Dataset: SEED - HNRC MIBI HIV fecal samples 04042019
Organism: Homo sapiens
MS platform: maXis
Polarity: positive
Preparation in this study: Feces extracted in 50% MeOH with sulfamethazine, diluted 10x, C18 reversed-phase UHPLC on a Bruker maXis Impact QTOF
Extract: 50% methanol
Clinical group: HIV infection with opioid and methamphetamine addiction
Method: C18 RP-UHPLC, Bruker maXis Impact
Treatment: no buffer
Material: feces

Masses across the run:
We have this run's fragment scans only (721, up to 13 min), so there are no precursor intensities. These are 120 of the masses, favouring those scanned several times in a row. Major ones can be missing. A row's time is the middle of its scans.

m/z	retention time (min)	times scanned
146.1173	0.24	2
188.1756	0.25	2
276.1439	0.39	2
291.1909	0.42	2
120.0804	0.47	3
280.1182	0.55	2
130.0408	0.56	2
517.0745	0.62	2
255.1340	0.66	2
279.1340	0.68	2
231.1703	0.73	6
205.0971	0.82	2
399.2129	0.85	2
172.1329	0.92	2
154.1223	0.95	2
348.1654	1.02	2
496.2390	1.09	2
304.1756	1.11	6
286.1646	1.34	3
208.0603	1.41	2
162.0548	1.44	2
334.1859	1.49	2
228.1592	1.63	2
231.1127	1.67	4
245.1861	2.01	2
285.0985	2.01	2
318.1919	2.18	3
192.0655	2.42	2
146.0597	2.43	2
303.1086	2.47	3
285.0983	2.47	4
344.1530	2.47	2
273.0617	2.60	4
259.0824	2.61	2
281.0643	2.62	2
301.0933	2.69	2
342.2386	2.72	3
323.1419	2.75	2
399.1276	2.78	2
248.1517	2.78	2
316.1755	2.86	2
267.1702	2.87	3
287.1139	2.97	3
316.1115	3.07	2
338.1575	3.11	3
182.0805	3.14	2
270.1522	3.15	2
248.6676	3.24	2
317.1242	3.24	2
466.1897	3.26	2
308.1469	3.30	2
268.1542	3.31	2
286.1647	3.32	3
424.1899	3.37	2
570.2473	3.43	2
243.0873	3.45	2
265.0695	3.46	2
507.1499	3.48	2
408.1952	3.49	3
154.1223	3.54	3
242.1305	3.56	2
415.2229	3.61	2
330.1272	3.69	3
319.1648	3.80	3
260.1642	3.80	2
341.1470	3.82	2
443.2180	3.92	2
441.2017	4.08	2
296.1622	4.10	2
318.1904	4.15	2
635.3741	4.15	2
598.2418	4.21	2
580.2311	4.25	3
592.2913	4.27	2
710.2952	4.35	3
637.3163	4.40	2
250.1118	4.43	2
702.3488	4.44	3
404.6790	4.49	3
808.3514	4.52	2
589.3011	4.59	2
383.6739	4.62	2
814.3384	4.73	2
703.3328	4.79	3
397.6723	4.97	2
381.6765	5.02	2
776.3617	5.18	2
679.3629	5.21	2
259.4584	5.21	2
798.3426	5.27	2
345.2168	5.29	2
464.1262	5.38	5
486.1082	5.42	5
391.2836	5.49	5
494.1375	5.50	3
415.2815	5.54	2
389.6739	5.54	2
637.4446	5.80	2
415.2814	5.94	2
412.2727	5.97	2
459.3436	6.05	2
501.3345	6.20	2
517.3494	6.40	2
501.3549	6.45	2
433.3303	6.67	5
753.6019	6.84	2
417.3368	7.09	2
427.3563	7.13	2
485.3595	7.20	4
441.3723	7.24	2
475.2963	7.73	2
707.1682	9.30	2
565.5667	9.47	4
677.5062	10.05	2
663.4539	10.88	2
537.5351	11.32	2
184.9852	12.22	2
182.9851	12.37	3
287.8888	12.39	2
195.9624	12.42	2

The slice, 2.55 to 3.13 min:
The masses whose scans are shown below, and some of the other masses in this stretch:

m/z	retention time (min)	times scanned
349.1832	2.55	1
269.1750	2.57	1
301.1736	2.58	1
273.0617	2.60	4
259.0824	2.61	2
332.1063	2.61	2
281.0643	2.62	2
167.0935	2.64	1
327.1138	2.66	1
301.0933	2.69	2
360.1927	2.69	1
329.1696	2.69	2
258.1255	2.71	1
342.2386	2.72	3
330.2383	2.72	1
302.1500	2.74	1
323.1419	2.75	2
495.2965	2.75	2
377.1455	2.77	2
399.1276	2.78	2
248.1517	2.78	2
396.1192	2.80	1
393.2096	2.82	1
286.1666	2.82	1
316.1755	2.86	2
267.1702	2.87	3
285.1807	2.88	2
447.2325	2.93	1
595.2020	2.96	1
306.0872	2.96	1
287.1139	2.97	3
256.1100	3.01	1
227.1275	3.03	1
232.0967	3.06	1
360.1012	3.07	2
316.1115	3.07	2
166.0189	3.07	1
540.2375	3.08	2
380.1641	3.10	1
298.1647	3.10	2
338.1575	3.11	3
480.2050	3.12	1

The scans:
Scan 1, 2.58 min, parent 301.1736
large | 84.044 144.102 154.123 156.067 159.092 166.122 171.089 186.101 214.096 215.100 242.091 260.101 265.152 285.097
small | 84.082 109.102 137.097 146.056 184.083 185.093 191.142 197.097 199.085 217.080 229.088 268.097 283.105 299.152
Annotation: Neutral losses: 2 H2O to 265.152. Small ions: 84.044 C4H6NO+. Formula: undetermined. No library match.

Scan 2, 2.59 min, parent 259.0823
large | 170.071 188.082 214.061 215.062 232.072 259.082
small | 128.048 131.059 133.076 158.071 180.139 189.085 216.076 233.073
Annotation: C12H11N4O3+; most likely C12H10N4O3 as [M+H]+. No structure assigned.
Fragment ions:
- 259.082 = C12H11N4O3+ precursor
- 232.072 = C11H10N3O3+ loss of HCN
- 216.076 = C11H10N3O2+ loss of HNCO
- 214.061 = C11H8N3O2+ loss of CH3NO
- 188.082 = C10H10N3O+ loss of C2HNO2
- 170.071 = C10H8N3+ loss of C2H3NO3
- 158.071 = C9H8N3+
- 133.076 = C8H9N2+
- 131.059 = C8H7N2+
Possible structures for C12H10N4O3 [M+H]+ (probability):
- 11-hydroxylumichrome, Cc1cc2nc3[nH]c(=O)[nH]c(=O)c3nc2cc1CO 30%
- 8-(hydroxymethyl)-7-methyl-1H-benzo[g]pteridine-2,4-dione, Cc1cc2nc3c(=O)[nH]c(=O)nc-3[nH]c2cc1CO (in silico) 6%
- other 64%

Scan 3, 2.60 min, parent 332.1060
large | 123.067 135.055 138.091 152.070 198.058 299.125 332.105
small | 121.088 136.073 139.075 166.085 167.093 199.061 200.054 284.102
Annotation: C16H18N3O3S+; most likely C16H17N3O3S as [M+H]+. No structure assigned.
Fragment ions:
- 332.105 = C16H18N3O3S+ precursor
- 299.125 = C16H17N3O3+•
- 284.102 = C15H14N3O3+ loss of CH4S
- 198.058 = C9H12NO2S+
- 166.085 = C9H12NO2+
- 152.070 = C8H10NO2+
- 139.075 = C8H11O2+
- 138.091 = C8H12NO+
- 135.055 = C7H7N2O+
- 123.067 = C7H9NO+•
Possible structures for C16H17N3O3S [M+H]+ (probability):
- COc1c(CO)cnc(CSc2nc3ccc(O)cc3[nH]2)c1C (in silico) 15%
- COc1c(C)cnc(CSc2nc3ccc(O)cc3[nH]2)c1OC 8%
- other 77%

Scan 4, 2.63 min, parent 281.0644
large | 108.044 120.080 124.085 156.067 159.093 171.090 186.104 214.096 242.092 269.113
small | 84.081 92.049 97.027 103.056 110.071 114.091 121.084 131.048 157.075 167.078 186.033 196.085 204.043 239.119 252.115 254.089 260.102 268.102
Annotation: Elutes with scan 2, and together they fit one molecule, C12H10N4O3, as [M+H]+ there and [M+Na]+ here. So this ion is probably C12H10N4NaO3+.

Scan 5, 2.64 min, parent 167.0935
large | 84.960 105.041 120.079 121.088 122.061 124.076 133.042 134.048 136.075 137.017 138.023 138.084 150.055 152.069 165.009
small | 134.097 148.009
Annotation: Neutral losses: CH2O2 to 121.088. Small ions: 124.076 C7H10NO+. Formula: undetermined. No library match.

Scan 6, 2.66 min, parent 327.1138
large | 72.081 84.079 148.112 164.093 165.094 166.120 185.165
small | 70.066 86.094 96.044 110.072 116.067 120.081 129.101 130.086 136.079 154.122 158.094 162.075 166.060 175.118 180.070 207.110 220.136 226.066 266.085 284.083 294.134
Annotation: Small ions: 148.112 C10H14N+, 130.086 C6H12NO2+, 120.081 C8H10N+, 70.066 C4H8N+. Formula: undetermined. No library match.

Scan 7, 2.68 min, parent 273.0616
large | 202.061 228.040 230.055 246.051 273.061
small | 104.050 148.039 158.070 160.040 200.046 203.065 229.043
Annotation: C12H9N4O4+; most likely C12H8N4O4 as [M+H]+. No structure assigned. Likely class: Pteridines and derivatives.
Fragment ions:
- 273.061 = C12H9N4O4+ precursor
- 246.051 = C11H8N3O4+ loss of HCN
- 230.055 = C11H8N3O3+ loss of HNCO
- 228.040 = C11H6N3O3+ loss of CH3NO
- 202.061 = C10H8N3O2+ loss of C2HNO2
- 158.070 = C9H8N3+
- 148.039 = C8H6NO2+
Possible structures for C12H8N4O4 [M+H]+ (probability):
- 10-methyl-2,4-dioxobenzo[g]pteridine-7-carboxylic acid, Cn1c2nc(=O)[nH]c(=O)c-2nc2cc(C(=O)O)ccc21 25%
- 7-methyl-2,4-dioxo-1H-benzo[g]pteridine-8-carboxylic acid, Cc1cc2nc3c(=O)[nH]c(=O)[nH]c3nc2cc1C(=O)O 18%
- 8-methyl-2,4-dioxo-1H-benzo[g]pteridine-7-carboxylic acid, Cc1cc2nc3[nH]c(=O)[nH]c(=O)c3nc2cc1C(=O)O 11%
- 4-(2,6-dioxo-3,5-dihydropurin-8-yl)benzoic acid, O=C1NC(=O)C2N=C(c3ccc(C(=O)O)cc3)N=C2N1 5%
- other 41%

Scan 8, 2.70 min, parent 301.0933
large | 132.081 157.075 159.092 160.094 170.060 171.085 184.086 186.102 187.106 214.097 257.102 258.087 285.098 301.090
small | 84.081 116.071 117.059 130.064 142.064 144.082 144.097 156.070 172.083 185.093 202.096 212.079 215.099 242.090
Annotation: [M+H]+ of C14H12N4O4; best candidate, uncertain: 2-(7,8-dimethyl-2,4-dioxobenzo[g]pteridin-10-yl)acetic acid, Cc1cc2nc3c(=O)[nH]c(=O)nc-3n(CC(=O)O)c2cc1C.
Fragment ions:
- 301.090 = C14H13N4O4+ precursor
- 258.087 = C13H12N3O3+ loss of HNCO
- 257.102 = C13H13N4O2+ loss of CO2
- 214.097 = C12H12N3O+ loss of C2HNO3
- 202.096 = C11H12N3O+ loss of C3HNO3
- 186.102 = C11H12N3+
- 184.086 = C11H10N3+
- 170.060 = C11H8NO+
- 159.092 = C10H11N2+
- 157.075 = C10H9N2+
- 142.064 = C10H8N+
- 132.081 = C9H10N+
- 130.064 = C9H8N+
Possible structures for C14H12N4O4 [M+H]+ (probability):
- 2-(7,8-dimethyl-2,4-dioxobenzo[g]pteridin-10-yl)acetic acid, Cc1cc2nc3c(=O)[nH]c(=O)nc-3n(CC(=O)O)c2cc1C 61%
- other 39%

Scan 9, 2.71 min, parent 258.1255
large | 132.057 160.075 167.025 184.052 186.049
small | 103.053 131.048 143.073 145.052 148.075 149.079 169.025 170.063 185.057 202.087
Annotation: C13H21ClNO2+; most likely C13H20ClNO2 as [M+H]+. No structure assigned.
Fragment ions:
- 184.052 = C9H11ClNO+ loss of C4H10O
- 132.057 = C6H11ClN+
- 131.048 = C9H7O+
- 103.053 = C8H7+
Possible structures for C13H20ClNO2 [M+H]+ (probability):
- CC(NC(C)(C)C)C(O)c1ccc(O)c(Cl)c1 21%
- other 79%

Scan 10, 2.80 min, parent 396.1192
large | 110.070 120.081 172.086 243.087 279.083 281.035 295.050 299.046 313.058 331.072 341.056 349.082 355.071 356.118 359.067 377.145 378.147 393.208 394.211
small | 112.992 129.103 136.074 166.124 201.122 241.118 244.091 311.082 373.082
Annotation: Small ions: 172.086 C10H10N3+, 129.103 C6H13N2O+, 120.081 C8H10N+, 110.070 C5H8N3+. Often a marker: 120.081 (phenylalanine immonium); isomers are possible. Formula: undetermined. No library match.

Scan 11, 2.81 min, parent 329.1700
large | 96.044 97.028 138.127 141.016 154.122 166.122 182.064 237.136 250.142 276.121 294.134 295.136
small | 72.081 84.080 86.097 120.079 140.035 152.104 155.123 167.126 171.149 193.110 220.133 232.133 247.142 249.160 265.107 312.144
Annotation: Ion C15H25N2O6+; neutral C15H24N2O6, RDBE 5; structure open.
Fragment ions:
- 312.144 = C15H22NO6+ loss of NH3
- 294.134 = C15H20NO5+ loss of H2O + NH3
- 276.121 = C15H18NO4+ loss of 2 H2O + NH3
- 265.107 = C14H17O5+
- 250.142 = C14H20NO3+ loss of CH5NO3
- 249.160 = C14H21N2O2+ loss of CH4O4
- 247.142 = C14H19N2O2+
- 237.136 = C13H19NO3+•
- 232.133 = C14H18NO2+
- 220.133 = C13H18NO2+
- 171.149 = C9H19N2O+
- 166.122 = C10H16NO+
- 154.122 = C9H16NO+
- 138.127 = C9H16N+
- 97.028 = C5H5O2+
- 96.044 = C5H6NO+
- 86.097 = C5H12N+
- 84.080 = C5H10N+
- 72.081 = C4H10N+

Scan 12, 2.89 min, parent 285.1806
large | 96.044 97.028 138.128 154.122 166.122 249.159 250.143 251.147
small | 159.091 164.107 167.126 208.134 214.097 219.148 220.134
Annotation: Ion formula C14H25N2O4+; adduct and structure open.
Fragment ions:
- 250.143 = C14H20NO3+ loss of H2O + NH3
- 249.159 = C14H21N2O2+ loss of 2 H2O
- 219.148 = C13H19N2O+
- 166.122 = C10H16NO+
- 164.107 = C10H14NO+
- 154.122 = C9H16NO+
- 138.128 = C9H16N+
- 97.028 = C5H5O2+
- 96.044 = C5H6NO+

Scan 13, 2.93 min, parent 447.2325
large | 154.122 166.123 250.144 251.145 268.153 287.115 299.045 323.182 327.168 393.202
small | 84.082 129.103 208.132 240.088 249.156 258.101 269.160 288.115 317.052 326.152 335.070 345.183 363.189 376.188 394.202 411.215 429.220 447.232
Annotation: Small ions: 166.123 C10H16NO+. Formula: undetermined. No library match.

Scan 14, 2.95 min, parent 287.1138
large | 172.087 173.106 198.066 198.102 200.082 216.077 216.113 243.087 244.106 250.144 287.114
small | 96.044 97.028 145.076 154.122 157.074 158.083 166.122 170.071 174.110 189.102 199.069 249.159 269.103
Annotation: Ion formula C14H15N4O3+; adduct and structure open.
Fragment ions:
- 287.114 = C14H15N4O3+ precursor
- 269.103 = C14H13N4O2+ loss of H2O
- 244.106 = C13H14N3O2+ loss of HNCO
- 243.087 = C12H11N4O2+ loss of C2H4O
- 216.113 = C12H14N3O+ loss of C2HNO2
- 216.077 = C11H10N3O2+ loss of C3H5NO
- 200.082 = C11H10N3O+ loss of C3H5NO2
- 198.102 = C12H12N3+ loss of C2H3NO3
- 198.066 = C11H8N3O+ loss of C3H7NO2
- 189.102 = C11H13N2O+ loss of C3H2N2O2
- 173.106 = C11H13N2+
- 172.087 = C10H10N3+
- 170.071 = C10H8N3+
- 145.076 = C9H9N2+
- 97.028 = C5H5O2+
- 96.044 = C5H6NO+

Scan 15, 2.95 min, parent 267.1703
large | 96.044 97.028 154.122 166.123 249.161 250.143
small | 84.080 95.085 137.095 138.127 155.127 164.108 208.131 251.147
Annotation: Ion formula C14H23N2O3+; adduct and structure open.
Fragment ions:
- 250.143 = C14H20NO3+ loss of NH3
- 154.122 = C9H16NO+
- 138.127 = C9H16N+
- 137.095 = C9H13O+
- 97.028 = C5H5O2+
- 96.044 = C5H6NO+
- 95.085 = C7H11+
- 84.080 = C5H10N+

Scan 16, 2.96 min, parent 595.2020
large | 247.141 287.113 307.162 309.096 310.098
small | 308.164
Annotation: Ion formula probably C28H28N8NaO6+.

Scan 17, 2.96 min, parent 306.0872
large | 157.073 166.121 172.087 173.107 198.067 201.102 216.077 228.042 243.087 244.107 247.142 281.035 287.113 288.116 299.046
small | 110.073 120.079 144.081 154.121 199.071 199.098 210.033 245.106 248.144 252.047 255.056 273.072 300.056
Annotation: Small ions: 144.081 C10H10N+. Formula: undetermined. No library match.

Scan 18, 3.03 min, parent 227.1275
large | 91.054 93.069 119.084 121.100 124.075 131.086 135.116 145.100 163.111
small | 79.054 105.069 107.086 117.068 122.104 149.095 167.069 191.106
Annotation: C12H19O4+; most likely C12H18O4 as [M+H]+. No structure assigned.
Fragment ions:
- 191.106 = C12H15O2+ loss of 2 H2O
- 167.069 = C9H11O3+ loss of C3H8O
- 163.111 = C11H15O+ loss of CH2O2 + H2O
- 149.095 = C10H13O+ loss of C2H6O3
- 145.100 = C11H13+
- 135.116 = C10H15+ loss of C2H4O4
- 131.086 = C10H11+
- 121.100 = C9H13+
- 119.084 = C9H11+
- 107.086 = C8H11+
- 105.069 = C8H9+
- 93.069 = C7H9+
- 91.054 = C7H7+
- 79.054 = C6H7+
Possible structures for C12H18O4 [M+H]+ (probability):
- 12-hydroxyjasmonic acid, O=C(O)CC1CCC(=O)C1CC=CCCO 16%
- 5-[4-(5-oxooxolan-2-yl)butyl]oxolan-2-one, O=C1CCC(CCCCC2CCC(=O)O2)O1 10%
- 3-(2-oxo-1-oxaspiro[4.5]decan-4-yl)propanoic acid, O=C(O)CCC1CC(=O)OC12CCCCC2 3%
- other 71%

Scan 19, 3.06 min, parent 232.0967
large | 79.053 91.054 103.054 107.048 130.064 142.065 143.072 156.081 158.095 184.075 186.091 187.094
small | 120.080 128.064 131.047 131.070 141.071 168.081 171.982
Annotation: Formula C13H13NO3 ([M+H]+), rings plus double bonds: 8. No structure assigned.
Fragment ions:
- 186.091 = C12H12NO+ loss of CH2O2
- 184.075 = C12H10NO+ loss of CH4O2
- 168.081 = C12H10N+ loss of CH2O2 + H2O
- 158.095 = C11H12N+ loss of C2H2O3
- 156.081 = C11H10N+ loss of C2H4O3
- 143.072 = C10H9N+•
- 142.065 = C10H8N+ loss of C3H6O3
- 130.064 = C9H8N+
- 120.080 = C8H10N+
- 107.048 = C7H7O+
- 103.054 = C8H7+
- 91.054 = C7H7+
- 79.053 = C6H7+

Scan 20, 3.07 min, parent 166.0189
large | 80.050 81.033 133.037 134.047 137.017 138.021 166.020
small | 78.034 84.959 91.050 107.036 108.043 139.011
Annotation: Small ions: 78.034 C5H4N+. Formula: undetermined. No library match.

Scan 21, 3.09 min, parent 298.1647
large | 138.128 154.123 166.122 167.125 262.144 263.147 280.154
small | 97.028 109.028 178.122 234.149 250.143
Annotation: Ion formula C15H24NO5+; adduct and structure open.
Fragment ions:
- 280.154 = C15H22NO4+ loss of H2O
- 262.144 = C15H20NO3+ loss of 2 H2O
- 250.143 = C14H20NO3+ loss of CH4O2
- 178.122 = C11H16NO+
- 166.122 = C10H16NO+
- 154.123 = C9H16NO+
- 138.128 = C9H16N+
- 109.028 = C6H5O2+
- 97.028 = C5H5O2+

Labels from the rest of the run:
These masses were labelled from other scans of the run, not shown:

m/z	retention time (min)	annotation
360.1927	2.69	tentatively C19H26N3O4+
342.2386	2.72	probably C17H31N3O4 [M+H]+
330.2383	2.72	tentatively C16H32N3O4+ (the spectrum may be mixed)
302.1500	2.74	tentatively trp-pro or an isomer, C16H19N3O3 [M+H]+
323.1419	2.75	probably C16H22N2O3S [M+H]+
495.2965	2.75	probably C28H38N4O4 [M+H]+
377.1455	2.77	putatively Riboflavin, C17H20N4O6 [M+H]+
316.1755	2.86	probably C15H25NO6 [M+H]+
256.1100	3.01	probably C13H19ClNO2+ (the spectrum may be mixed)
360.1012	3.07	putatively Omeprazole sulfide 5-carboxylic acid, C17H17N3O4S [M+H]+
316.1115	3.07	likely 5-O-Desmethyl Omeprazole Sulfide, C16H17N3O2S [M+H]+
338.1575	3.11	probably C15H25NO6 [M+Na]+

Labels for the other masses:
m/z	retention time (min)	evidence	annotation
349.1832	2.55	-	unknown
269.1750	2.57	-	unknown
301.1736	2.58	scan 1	unknown
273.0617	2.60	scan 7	probably C12H8N4O4 [M+H]+
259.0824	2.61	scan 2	probably C12H10N4O3 [M+H]+
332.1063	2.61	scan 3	probably C16H17N3O3S [M+H]+
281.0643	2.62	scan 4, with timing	probably [M+Na]+ of the molecule that gives 259.0824 (C12H10N4O3)
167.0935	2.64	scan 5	unknown
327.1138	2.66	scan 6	unknown
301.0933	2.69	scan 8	tentatively 2-(7,8-dimethyl-2,4-dioxobenzo[g]pteridin-10-yl)acetic acid, C14H12N4O4 [M+H]+
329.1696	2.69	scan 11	C15H25N2O6+
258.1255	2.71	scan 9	probably C13H20ClNO2 [M+H]+
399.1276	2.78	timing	probably [M+Na]+ of the molecule that gives 377.1455 (putatively Riboflavin)
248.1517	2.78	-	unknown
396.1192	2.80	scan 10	unknown
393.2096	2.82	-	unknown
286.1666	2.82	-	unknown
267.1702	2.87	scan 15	C14H23N2O3+
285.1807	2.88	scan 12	C14H25N2O4+
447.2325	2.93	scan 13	unknown
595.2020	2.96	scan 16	tentatively C28H28N8NaO6+
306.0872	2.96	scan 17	unknown
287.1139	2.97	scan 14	C14H15N4O3+
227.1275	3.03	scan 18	probably C12H18O4 [M+H]+
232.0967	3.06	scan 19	probably C13H13NO3 [M+H]+
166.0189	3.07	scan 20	unknown
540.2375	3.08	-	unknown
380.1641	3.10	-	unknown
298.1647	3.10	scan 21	C15H24NO5+
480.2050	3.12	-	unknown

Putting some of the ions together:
- At 2.61 min, 2 masses probably come from one molecule, C12H10N4O3: 259.0824 [M+H]+ and 281.0643 [M+Na]+.
- At 2.77 min, 2 masses probably come from one molecule, putatively Riboflavin (C17H20N4O6): 377.1455 [M+H]+ and 399.1276 [M+Na]+.